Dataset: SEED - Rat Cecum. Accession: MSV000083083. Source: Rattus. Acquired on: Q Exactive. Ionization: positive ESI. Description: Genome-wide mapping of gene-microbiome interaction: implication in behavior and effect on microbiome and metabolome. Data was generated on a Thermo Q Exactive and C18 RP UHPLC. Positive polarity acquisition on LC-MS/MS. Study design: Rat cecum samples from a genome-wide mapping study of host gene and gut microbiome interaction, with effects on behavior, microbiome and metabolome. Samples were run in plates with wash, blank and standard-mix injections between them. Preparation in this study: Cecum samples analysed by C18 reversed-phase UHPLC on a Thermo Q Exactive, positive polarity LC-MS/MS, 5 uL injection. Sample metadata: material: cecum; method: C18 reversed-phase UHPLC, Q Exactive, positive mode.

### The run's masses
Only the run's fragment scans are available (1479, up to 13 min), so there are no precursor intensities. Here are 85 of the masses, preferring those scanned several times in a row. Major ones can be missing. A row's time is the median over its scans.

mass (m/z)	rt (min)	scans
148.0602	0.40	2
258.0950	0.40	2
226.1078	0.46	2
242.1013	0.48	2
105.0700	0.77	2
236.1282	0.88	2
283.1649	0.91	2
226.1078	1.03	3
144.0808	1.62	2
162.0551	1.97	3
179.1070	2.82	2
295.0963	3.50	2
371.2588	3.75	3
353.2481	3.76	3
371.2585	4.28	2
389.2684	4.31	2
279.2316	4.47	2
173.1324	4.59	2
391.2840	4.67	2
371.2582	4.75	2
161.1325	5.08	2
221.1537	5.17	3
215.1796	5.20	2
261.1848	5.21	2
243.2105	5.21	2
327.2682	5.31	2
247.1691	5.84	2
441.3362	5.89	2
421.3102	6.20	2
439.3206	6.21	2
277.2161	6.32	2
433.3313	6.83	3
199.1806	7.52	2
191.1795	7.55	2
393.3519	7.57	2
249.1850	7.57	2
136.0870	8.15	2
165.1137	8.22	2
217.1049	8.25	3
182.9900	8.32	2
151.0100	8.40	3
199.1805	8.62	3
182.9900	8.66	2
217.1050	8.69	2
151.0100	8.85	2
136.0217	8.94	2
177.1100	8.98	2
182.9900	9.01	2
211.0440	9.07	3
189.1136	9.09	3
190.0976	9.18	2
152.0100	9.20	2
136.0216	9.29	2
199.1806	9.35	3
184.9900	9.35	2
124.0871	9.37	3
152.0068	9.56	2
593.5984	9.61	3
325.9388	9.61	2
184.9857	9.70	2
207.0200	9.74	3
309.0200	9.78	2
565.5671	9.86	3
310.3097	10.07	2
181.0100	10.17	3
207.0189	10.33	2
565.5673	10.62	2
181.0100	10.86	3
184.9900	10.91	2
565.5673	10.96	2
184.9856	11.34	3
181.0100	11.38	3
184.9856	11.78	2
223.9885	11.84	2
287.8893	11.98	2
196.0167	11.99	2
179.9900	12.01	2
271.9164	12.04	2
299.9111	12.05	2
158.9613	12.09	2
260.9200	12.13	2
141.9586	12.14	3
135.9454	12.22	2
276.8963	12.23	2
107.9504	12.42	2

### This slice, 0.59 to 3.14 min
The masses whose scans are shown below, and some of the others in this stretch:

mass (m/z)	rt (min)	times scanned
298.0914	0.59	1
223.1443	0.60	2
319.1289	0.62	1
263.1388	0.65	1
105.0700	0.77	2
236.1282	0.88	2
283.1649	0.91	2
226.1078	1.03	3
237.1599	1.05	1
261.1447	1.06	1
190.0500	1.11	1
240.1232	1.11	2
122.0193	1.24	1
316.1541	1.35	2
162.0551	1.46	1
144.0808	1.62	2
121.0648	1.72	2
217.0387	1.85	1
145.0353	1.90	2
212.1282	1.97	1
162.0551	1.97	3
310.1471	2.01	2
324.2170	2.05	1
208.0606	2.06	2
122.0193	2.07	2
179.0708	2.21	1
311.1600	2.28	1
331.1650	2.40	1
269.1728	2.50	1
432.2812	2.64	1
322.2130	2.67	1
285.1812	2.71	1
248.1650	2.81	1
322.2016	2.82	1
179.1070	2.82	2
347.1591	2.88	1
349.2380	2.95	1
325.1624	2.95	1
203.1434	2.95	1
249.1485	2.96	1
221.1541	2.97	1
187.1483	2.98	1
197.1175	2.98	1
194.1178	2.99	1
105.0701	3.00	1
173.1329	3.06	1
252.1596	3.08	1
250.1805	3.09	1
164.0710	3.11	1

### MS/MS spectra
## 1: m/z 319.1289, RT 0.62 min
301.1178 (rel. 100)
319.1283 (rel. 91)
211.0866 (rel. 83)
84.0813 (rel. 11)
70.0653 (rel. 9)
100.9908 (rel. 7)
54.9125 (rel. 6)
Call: Likely formula C16H18N2O5 ([M+H]+, ion C16H19N2O5+).
Fragment ions:
- m/z 319.1283 C16H19N2O5+ precursor
- m/z 301.1178 C16H17N2O4+
- m/z 211.0866 C13H11N2O+
- m/z 84.0813 C5H10N+
- m/z 70.0653 C4H8N+
Candidates for C16H18N2O5 [M+H]+, with the chance of each:
- 1-(9H-pyrido[3,4-b]indol-1-yl)pentane-1,2,3,4,5-pentol, OCC(O)C(O)C(O)C(O)c1nccc2c1[nH]c1ccccc12 (in silico), p=0.11
- OCc1cc2c([nH]c3ccccc32)c(C(O)C(O)C(O)CO)n1, p=0.06
- 1-(1H-perimidin-2-yl)pentane-1,2,3,4,5-pentol, OCC(O)C(O)C(O)C(O)C1=Nc2cccc3cccc(c23)N1, p=0.04
- other, p=0.79

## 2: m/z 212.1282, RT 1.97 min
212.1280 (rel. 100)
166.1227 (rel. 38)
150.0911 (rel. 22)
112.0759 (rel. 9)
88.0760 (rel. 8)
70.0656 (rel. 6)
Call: Composition C11H18NO3+; not identified further.
Fragment ions:
- m/z 212.1280 C11H18NO3+ precursor
- m/z 166.1227 C10H16NO+
- m/z 150.0911 C9H12NO+
- m/z 112.0759 C6H10NO+
- m/z 88.0760 C4H10NO+
- m/z 70.0656 C4H8N+

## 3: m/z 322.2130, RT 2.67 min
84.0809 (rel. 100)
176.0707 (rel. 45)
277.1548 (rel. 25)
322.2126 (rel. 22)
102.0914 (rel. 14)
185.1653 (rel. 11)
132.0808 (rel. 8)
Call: Best formula C17H27N3O3 as [M+H]+; not identified further.
Fragment ions:
- m/z 322.2126 C17H28N3O3+ precursor
- m/z 277.1548 C15H21N2O3+
- m/z 185.1653 C10H21N2O+
- m/z 176.0707 C10H10NO2+
- m/z 132.0808 C9H10N+
- m/z 102.0914 C5H12NO+
- m/z 84.0809 C5H10N+

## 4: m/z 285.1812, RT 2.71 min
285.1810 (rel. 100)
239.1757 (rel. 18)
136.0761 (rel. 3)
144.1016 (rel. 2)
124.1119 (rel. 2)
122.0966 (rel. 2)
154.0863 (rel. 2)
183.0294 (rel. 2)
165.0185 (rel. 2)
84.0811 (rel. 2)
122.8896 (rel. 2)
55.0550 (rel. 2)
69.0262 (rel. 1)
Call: Likely formula C14H24N2O4 ([M+H]+, ion C14H25N2O4+). Class: Carboxylic acids and derivatives.
Fragment ions:
- m/z 285.1810 C14H25N2O4+ precursor
- m/z 239.1757 C13H23N2O2+
- m/z 154.0863 C8H12NO2+
- m/z 144.1016 C7H14NO2+
- m/z 136.0761 C8H10NO+
- m/z 124.1119 C8H14N+
- m/z 122.0966 C8H12N+
- m/z 84.0811 C5H10N+
- m/z 55.0550 C4H7+
Candidates for C14H24N2O4 [M+H]+, with the chance of each:
- CC(C)C(N=CCCC=NC(C(=O)O)C(C)C)C(=O)O (in silico), p=0.17
- CC(C)CC(N=CC=NC(CC(C)C)C(=O)O)C(=O)O, p=0.09
- Phomoenamide, CC(C)C(O)C(=O)NC=CC=CNC(=O)C(O)C(C)C, p=0.04
- other, p=0.70

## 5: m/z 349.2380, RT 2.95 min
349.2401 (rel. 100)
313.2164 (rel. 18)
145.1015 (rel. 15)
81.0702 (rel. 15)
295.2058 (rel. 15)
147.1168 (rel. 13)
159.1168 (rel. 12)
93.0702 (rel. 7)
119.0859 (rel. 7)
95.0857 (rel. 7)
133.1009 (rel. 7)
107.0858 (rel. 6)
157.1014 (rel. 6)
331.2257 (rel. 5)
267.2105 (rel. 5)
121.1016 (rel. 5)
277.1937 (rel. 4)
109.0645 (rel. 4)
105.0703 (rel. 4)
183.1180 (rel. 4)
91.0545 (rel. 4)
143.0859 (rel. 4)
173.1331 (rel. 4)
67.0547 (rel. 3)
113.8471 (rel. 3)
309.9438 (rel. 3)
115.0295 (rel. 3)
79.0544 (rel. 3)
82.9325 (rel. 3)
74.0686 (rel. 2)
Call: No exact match. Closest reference: cholic acid, CC(CCC(=O)O)C1CCC2C3C(O)CC4CC(O)CCC4(C)C3CC(O)C12C ([M+H-H2O]+ 391.2843), shifted by -42.0470 (-C3H6). That gives C21H33O4+. The link is tentative.
Fragment ions:
- m/z 349.2401 C21H33O4+ precursor
- m/z 331.2257 C21H31O3+
- m/z 313.2164 C21H29O2+
- m/z 295.2058 C21H27O+
- m/z 267.2105 C20H27+
- m/z 173.1331 C13H17+
- m/z 159.1168 C12H15+
- m/z 157.1014 C12H13+
- m/z 147.1168 C11H15+
- m/z 145.1015 C11H13+
- m/z 143.0859 C11H11+
- m/z 133.1009 C10H13+
- m/z 121.1016 C9H13+
- m/z 119.0859 C9H11+
- m/z 107.0858 C8H11+
- m/z 105.0703 C8H9+
- m/z 95.0857 C7H11+
- m/z 93.0702 C7H9+
- m/z 91.0545 C7H7+
- m/z 81.0702 C6H9+
- m/z 79.0544 C6H7+
- m/z 67.0547 C5H7+

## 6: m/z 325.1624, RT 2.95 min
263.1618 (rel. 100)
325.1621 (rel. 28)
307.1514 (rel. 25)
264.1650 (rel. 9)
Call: Likely formula C15H26O6 ([M+Na]+, ion C15H26NaO6+).
Fragment ions:
- m/z 325.1621 C15H26NaO6+ precursor
- m/z 307.1514 C15H24NaO5+
- m/z 263.1618 C14H24NaO3+

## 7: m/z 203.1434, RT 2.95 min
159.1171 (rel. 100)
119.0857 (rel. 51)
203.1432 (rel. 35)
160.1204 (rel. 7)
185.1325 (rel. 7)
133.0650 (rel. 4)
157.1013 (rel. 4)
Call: Composition C14H19O+; not identified further.
Fragment ions:
- m/z 203.1432 C14H19O+ precursor
- m/z 185.1325 C14H17+
- m/z 159.1171 C12H15+
- m/z 133.0650 C9H9O+
- m/z 119.0857 C9H11+

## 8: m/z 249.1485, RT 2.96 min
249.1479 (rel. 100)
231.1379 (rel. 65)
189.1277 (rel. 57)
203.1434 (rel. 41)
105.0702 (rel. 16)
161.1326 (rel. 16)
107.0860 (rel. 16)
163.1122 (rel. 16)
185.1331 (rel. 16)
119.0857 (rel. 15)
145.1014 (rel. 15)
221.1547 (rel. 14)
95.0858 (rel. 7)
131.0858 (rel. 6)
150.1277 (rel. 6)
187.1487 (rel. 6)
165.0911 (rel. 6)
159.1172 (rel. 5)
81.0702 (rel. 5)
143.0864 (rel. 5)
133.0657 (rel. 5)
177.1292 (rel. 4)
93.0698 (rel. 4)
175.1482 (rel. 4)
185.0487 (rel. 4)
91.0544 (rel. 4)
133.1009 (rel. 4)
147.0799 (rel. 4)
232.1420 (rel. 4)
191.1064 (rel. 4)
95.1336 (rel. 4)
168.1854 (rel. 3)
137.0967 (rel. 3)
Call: Composition C15H21O3+; not identified further. Class: Prenol lipids.
Fragment ions:
- m/z 249.1479 C15H21O3+ precursor
- m/z 231.1379 C15H19O2+
- m/z 203.1434 C14H19O+
- m/z 191.1064 C12H15O2+
- m/z 189.1277 C13H17O+
- m/z 187.1487 C14H19+
- m/z 185.1331 C14H17+
- m/z 175.1482 C13H19+
- m/z 165.0911 C10H13O2+
- m/z 163.1122 C11H15O+
- m/z 161.1326 C12H17+
- m/z 159.1172 C12H15+
- m/z 147.0799 C10H11O+
- m/z 145.1014 C11H13+
- m/z 143.0864 C11H11+
- m/z 137.0967 C9H13O+
- m/z 133.1009 C10H13+
- m/z 133.0657 C9H9O+
- m/z 131.0858 C10H11+
- m/z 119.0857 C9H11+
- m/z 107.0860 C8H11+
- m/z 105.0702 C8H9+
- m/z 95.0858 C7H11+
- m/z 93.0698 C7H9+
- m/z 91.0544 C7H7+
- m/z 81.0702 C6H9+

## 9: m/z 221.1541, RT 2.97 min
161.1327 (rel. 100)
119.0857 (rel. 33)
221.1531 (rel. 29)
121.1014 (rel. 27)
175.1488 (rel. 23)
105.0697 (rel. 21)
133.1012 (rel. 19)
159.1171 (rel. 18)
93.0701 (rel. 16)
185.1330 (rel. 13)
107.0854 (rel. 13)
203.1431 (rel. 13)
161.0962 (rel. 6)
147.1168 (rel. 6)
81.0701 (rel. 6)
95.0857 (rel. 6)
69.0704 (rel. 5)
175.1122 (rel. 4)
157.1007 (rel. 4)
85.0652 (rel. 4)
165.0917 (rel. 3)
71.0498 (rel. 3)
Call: Composition C14H21O2+; not identified further.
Fragment ions:
- m/z 221.1531 C14H21O2+ precursor
- m/z 203.1431 C14H19O+
- m/z 185.1330 C14H17+
- m/z 175.1488 C13H19+
- m/z 175.1122 C12H15O+
- m/z 161.1327 C12H17+
- m/z 161.0962 C11H13O+
- m/z 159.1171 C12H15+
- m/z 147.1168 C11H15+
- m/z 133.1012 C10H13+
- m/z 121.1014 C9H13+
- m/z 119.0857 C9H11+
- m/z 107.0854 C8H11+
- m/z 105.0697 C8H9+
- m/z 95.0857 C7H11+
- m/z 93.0701 C7H9+
- m/z 81.0701 C6H9+
- m/z 69.0704 C5H9+

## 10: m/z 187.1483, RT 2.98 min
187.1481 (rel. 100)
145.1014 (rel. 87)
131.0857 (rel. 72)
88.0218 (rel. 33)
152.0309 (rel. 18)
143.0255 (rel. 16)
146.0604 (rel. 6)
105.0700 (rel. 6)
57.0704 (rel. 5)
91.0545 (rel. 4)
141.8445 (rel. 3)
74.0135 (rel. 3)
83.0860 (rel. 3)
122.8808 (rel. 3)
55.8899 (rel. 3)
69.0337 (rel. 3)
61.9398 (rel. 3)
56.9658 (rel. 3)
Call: Composition C14H19+; not identified further.
Fragment ions:
- m/z 187.1481 C14H19+ precursor
- m/z 145.1014 C11H13+
- m/z 131.0857 C10H11+
- m/z 105.0700 C8H9+
- m/z 91.0545 C7H7+
- m/z 57.0704 C4H9+

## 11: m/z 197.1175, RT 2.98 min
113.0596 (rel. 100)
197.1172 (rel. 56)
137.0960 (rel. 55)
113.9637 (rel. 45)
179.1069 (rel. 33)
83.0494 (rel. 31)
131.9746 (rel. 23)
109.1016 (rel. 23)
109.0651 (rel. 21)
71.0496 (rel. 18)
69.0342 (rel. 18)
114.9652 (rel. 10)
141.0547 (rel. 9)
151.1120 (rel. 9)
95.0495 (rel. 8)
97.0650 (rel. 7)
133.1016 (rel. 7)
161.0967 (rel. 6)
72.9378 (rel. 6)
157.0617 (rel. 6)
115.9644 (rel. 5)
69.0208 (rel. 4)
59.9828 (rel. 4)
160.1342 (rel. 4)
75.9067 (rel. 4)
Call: Composition C11H17O3+; not identified further.
Fragment ions:
- m/z 197.1172 C11H17O3+ precursor
- m/z 179.1069 C11H15O2+
- m/z 161.0967 C11H13O+
- m/z 151.1120 C10H15O+
- m/z 141.0547 C7H9O3+
- m/z 137.0960 C9H13O+
- m/z 133.1016 C10H13+
- m/z 113.0596 C6H9O2+
- m/z 109.1016 C8H13+
- m/z 109.0651 C7H9O+
- m/z 97.0650 C6H9O+
- m/z 95.0495 C6H7O+
- m/z 83.0494 C5H7O+
- m/z 71.0496 C4H7O+
- m/z 69.0342 C4H5O+

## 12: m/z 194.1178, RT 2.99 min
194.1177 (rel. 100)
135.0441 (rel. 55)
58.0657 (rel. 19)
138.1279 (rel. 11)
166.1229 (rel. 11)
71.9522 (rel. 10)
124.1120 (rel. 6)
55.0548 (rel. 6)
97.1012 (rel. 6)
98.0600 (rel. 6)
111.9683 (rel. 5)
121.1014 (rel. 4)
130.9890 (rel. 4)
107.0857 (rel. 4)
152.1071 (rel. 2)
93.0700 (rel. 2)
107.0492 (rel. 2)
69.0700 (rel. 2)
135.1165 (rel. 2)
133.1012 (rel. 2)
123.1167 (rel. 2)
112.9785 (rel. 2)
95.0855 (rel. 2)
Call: Composition C11H16NO2+; not identified further.
Fragment ions:
- m/z 194.1177 C11H16NO2+ precursor
- m/z 166.1229 C10H16NO+
- m/z 152.1071 C9H14NO+
- m/z 138.1279 C9H16N+
- m/z 135.0441 C8H7O2+
- m/z 124.1120 C8H14N+
- m/z 121.1014 C9H13+
- m/z 107.0857 C8H11+
- m/z 107.0492 C7H7O+
- m/z 98.0600 C5H8NO+
- m/z 97.1012 C7H13+
- m/z 93.0700 C7H9+
- m/z 69.0700 C5H9+
- m/z 58.0657 C3H8N+
- m/z 55.0548 C4H7+
Candidates for C11H16NO2 [M]+, with the chance of each:
- (4-carboxyphenyl)methyl-trimethylazanium, C[N+](C)(C)Cc1ccc(C(=O)O)cc1, p=0.31
- (3-carboxyphenyl)methyl-trimethylazanium, C[N+](C)(C)Cc1cccc(C(=O)O)c1, p=0.07
- other, p=0.62

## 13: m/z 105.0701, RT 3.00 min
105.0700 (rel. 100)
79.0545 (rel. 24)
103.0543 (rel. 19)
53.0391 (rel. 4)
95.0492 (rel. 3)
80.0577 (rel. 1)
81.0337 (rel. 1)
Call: Composition C8H9+; not identified further.
Fragment ions:
- m/z 105.0700 C8H9+ precursor
- m/z 79.0545 C6H7+
- m/z 53.0391 C4H5+

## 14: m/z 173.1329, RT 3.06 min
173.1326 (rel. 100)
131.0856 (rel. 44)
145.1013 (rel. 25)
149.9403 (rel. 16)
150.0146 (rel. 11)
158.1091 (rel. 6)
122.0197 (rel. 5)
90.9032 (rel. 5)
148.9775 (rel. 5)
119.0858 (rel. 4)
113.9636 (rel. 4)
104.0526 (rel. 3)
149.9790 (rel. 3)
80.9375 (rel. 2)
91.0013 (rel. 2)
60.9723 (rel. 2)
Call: Composition C13H17+; not identified further.
Fragment ions:
- m/z 173.1326 C13H17+ precursor
- m/z 158.1091 C12H14+•
- m/z 145.1013 C11H13+
- m/z 131.0856 C10H11+
- m/z 119.0858 C9H11+
Candidates, with the chance of each:
- 1,4,4-trimethyl-2,3-dihydronaphthalen-1-ol, CC1(C)CCC(C)(O)c2ccccc21 as [M+H-H2O]+, p=0.17
- 1,1,6-Trimethyl-1,2-dihydronaphthalene, Cc1ccc2c(c1)C=CCC2(C)C as [M+H]+, p=0.06
- 2-(5,6,7,8-tetrahydronaphthalen-2-yl)propan-2-ol, CC(C)(O)c1ccc2c(c1)CCCC2 as [M+H-H2O]+, p=0.05
- other, p=0.72

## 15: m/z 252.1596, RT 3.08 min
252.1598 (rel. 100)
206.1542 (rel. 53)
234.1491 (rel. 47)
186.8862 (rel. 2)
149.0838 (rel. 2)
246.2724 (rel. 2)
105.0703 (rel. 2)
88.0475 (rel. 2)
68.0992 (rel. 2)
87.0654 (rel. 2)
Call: Likely formula C14H21NO3 ([M+H]+, ion C14H22NO3+).
Fragment ions:
- m/z 252.1598 C14H22NO3+ precursor
- m/z 234.1491 C14H20NO2+
- m/z 206.1542 C13H20NO+
- m/z 105.0703 C8H9+
Candidates for C14H21NO3 [M+H]+, with the chance of each:
- CC(C)CC(NCCc1ccc(O)cc1)C(=O)O, p=0.10
- 8-(5-hydroxy-6-methyl-2-pyridinyl)octanoic acid, Cc1nc(CCCCCCCC(=O)O)ccc1O, p=0.06
- 2-[(2-hydroxy-2-phenylethyl)amino]-4-methylpentanoic acid, CC(C)CC(NCC(O)c1ccccc1)C(=O)O, p=0.05
- other, p=0.79

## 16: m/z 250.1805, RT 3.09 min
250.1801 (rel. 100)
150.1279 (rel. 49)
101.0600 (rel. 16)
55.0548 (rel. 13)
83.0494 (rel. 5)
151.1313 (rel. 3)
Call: Composition C15H24NO2+; not identified further.
Fragment ions:
- m/z 250.1801 C15H24NO2+ precursor
- m/z 150.1279 C10H16N+
- m/z 101.0600 C5H9O2+
- m/z 83.0494 C5H7O+
- m/z 55.0548 C4H7+

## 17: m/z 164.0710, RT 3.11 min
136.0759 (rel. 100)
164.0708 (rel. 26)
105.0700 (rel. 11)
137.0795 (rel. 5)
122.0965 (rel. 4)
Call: Composition C9H10NO2+; not identified further.
Fragment ions:
- m/z 164.0708 C9H10NO2+ precursor
- m/z 136.0759 C8H10NO+
- m/z 105.0700 C8H9+
Candidates for C9H11NO3 [M+H-H2O]+, with the chance of each:
- Tyrosine, NC(Cc1ccc(O)cc1)C(=O)O, p=0.30
- other, p=0.70

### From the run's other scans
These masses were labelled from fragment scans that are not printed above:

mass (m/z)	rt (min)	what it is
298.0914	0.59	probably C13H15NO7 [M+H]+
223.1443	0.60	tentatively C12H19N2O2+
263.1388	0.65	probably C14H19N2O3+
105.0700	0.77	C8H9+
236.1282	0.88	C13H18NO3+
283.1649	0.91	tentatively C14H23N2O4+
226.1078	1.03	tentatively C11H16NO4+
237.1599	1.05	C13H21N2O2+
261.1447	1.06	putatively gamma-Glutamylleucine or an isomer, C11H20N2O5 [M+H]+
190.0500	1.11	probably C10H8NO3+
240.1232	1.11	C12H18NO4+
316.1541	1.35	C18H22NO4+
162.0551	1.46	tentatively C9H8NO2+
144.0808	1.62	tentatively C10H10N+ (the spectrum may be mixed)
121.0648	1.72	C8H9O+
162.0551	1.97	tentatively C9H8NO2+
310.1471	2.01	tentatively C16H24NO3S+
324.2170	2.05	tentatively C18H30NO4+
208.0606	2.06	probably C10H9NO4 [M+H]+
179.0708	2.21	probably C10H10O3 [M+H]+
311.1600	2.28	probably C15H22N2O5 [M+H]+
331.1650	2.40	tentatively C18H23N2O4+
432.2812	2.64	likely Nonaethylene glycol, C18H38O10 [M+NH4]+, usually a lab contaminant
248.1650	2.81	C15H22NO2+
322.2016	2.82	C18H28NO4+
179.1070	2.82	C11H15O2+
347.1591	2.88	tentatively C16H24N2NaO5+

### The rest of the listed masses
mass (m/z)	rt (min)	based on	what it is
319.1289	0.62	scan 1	probably C16H18N2O5 [M+H]+
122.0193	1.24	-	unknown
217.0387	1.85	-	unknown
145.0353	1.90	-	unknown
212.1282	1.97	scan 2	C11H18NO3+
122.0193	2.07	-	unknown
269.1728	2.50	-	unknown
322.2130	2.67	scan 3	probably C17H27N3O3 [M+H]+
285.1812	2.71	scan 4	probably C14H24N2O4 [M+H]+
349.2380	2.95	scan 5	C21H33O4+
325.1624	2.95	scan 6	probably C15H26O6 [M+Na]+
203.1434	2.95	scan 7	C14H19O+
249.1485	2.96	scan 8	C15H21O3+
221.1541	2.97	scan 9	C14H21O2+
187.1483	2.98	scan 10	C14H19+
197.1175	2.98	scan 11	C11H17O3+
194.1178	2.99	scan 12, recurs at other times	C11H16NO2+ (perhaps background, or a peak's tail)
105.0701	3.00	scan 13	C8H9+
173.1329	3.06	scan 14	C13H17+
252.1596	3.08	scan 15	probably C14H21NO3 [M+H]+
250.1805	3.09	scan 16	C15H24NO2+
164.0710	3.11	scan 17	C9H10NO2+